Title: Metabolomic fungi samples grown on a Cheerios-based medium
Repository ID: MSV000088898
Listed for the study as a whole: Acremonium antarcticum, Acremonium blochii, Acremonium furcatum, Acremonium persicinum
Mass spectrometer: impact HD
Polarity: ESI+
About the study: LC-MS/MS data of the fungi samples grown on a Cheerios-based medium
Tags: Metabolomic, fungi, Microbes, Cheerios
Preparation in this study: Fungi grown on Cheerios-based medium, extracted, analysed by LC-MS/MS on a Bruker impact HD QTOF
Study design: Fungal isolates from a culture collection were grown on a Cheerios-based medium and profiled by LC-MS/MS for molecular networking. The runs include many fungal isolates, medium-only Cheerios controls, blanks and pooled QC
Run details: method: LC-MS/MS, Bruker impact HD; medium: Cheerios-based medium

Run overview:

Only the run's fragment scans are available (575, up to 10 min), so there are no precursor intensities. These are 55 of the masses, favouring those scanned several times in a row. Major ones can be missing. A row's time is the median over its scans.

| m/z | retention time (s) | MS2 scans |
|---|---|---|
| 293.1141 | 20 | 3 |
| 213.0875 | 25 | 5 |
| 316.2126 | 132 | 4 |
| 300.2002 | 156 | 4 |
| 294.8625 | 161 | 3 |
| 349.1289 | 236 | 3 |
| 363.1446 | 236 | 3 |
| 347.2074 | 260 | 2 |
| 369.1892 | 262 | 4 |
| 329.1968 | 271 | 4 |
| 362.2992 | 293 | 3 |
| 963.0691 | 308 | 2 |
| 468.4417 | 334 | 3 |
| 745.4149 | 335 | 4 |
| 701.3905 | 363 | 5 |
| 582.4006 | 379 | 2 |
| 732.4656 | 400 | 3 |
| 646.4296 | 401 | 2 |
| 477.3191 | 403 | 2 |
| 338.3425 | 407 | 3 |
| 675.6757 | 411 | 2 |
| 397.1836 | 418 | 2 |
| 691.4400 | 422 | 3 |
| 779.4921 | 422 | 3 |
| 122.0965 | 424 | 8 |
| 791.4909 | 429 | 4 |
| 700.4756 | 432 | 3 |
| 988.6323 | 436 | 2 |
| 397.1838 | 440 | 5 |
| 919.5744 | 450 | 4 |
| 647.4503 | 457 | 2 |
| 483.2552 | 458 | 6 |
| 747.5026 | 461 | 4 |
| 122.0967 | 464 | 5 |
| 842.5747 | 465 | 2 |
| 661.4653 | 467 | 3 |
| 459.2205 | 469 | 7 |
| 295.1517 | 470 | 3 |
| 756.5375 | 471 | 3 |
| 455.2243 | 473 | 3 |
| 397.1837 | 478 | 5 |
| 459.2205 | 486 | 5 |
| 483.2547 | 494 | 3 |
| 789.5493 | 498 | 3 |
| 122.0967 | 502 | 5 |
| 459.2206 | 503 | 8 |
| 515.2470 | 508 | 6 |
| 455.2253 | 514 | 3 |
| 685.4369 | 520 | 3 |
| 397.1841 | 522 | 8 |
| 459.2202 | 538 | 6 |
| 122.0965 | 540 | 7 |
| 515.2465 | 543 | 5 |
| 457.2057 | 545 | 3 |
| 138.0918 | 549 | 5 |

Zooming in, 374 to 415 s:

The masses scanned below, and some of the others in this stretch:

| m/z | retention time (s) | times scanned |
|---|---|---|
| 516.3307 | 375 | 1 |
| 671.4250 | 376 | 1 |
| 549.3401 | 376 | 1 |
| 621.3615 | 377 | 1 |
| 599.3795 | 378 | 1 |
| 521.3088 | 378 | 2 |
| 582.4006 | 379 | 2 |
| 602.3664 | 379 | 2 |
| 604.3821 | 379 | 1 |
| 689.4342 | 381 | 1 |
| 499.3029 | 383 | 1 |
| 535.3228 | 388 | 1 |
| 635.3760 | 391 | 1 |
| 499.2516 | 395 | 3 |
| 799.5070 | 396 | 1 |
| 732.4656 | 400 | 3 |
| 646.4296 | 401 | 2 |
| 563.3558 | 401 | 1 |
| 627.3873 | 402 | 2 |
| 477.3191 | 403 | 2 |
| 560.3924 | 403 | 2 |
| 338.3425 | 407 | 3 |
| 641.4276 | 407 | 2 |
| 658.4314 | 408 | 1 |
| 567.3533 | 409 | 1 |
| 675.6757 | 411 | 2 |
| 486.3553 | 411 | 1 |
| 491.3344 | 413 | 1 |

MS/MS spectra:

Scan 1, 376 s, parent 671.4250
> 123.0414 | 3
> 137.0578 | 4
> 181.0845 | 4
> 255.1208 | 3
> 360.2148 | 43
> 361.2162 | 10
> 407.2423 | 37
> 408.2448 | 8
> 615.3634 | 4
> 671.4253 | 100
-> Neutral losses: C4H8 to 615.3634. Tentative formulas, best first: C36H60N2NaO8+ 0.10.

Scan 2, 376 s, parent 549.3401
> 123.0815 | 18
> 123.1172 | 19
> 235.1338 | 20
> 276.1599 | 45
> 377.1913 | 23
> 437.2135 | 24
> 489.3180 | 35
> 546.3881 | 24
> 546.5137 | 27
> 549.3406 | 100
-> Neutral losses: C2H4O2 to 489.3180. Fragments with one fitting formula: 123.1172 C9H15+, 123.0815 C8H11O+.

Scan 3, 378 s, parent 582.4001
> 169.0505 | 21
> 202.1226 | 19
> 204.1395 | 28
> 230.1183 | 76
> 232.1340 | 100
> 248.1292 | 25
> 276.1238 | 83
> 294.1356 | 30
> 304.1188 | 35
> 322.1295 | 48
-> Unassigned.

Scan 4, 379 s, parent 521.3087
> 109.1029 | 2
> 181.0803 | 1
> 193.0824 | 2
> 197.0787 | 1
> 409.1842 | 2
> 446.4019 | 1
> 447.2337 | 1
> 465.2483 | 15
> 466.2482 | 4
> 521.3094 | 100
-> C27H46NaO8+; most likely C27H46O8 as [M+Na]+. No structure assigned. A better scan would help confirm this.
Peak formulas, by exact mass: 409.1842: C19H30NaO8+; 465.2483: C23H38NaO8+ (loss of C4H8); 521.3094: C27H46NaO8+ precursor

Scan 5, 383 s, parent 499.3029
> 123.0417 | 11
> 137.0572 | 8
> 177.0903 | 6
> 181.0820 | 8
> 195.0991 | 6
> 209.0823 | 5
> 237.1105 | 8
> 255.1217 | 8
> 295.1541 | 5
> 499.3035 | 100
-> C28H44NaO6+; most likely C28H44O6 as [M+Na]+. No structure assigned. This ion alone may not settle the call.
Peak formulas, by exact mass: 295.1541: C16H23O5+; 499.3035: C28H44NaO6+ precursor

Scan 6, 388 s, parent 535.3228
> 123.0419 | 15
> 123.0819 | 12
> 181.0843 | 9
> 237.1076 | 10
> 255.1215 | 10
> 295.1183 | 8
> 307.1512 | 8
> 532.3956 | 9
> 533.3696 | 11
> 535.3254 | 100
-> Best ion formula, uncertain: C28H48NaO8+. A better scan would help confirm this.
Peak formulas, by exact mass: 295.1183: C15H19O6+; 307.1512: C15H24NaO5+; 535.3254: C28H48NaO8+ precursor

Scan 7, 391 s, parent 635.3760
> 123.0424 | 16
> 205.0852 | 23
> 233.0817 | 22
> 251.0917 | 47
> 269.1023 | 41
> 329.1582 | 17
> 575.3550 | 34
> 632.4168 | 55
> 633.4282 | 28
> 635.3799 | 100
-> Neutral losses: C2H4O2 to 575.3550.

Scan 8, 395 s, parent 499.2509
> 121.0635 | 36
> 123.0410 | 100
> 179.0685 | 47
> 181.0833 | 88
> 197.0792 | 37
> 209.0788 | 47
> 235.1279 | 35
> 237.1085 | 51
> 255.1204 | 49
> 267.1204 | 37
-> Unknown.

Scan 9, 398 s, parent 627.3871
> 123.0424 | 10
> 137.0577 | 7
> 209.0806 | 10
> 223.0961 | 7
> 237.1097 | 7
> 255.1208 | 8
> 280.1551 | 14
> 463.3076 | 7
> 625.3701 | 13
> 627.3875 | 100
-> Best ion formula, uncertain: C35H56NaO8+.
Peak formulas, by exact mass: 463.3076: C27H43O6+; 627.3875: C35H56NaO8+ precursor

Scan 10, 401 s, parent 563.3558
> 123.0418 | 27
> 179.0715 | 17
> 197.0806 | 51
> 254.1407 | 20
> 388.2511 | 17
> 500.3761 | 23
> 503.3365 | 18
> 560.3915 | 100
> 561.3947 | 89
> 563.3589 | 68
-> Best ion formula, uncertain: C30H52NaO8+. Much of the strong signal is not assigned to this ion.

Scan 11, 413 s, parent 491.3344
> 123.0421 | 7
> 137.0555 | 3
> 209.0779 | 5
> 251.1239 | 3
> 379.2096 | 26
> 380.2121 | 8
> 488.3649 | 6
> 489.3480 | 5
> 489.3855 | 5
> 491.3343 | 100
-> Best ion formula, uncertain: C27H48NaO6+.

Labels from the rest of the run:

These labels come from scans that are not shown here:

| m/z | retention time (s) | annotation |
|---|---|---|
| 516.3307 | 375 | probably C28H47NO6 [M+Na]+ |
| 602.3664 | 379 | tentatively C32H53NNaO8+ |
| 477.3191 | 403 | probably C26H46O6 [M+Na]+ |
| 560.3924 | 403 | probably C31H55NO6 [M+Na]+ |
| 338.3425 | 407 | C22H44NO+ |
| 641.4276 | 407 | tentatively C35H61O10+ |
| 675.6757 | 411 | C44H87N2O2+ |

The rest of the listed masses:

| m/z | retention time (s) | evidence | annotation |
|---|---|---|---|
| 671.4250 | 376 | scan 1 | not assigned |
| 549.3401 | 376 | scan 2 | not assigned |
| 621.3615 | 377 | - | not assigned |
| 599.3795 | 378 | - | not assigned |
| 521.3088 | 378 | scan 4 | probably C27H46O8 [M+Na]+ |
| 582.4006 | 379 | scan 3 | not assigned |
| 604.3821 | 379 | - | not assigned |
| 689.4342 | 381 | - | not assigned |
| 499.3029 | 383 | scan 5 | probably C28H44O6 [M+Na]+ |
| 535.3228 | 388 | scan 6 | tentatively C28H48NaO8+ |
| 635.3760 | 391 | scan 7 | not assigned |
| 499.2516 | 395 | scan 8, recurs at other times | not assigned (perhaps background, or a peak's tail) |
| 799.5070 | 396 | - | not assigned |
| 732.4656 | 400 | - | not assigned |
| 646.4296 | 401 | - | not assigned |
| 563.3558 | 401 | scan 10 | tentatively C30H52NaO8+ (the spectrum may be mixed) |
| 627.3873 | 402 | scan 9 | tentatively C35H56NaO8+ |
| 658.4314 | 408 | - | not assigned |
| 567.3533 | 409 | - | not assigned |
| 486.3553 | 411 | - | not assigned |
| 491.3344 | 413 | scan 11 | tentatively C27H48NaO6+ |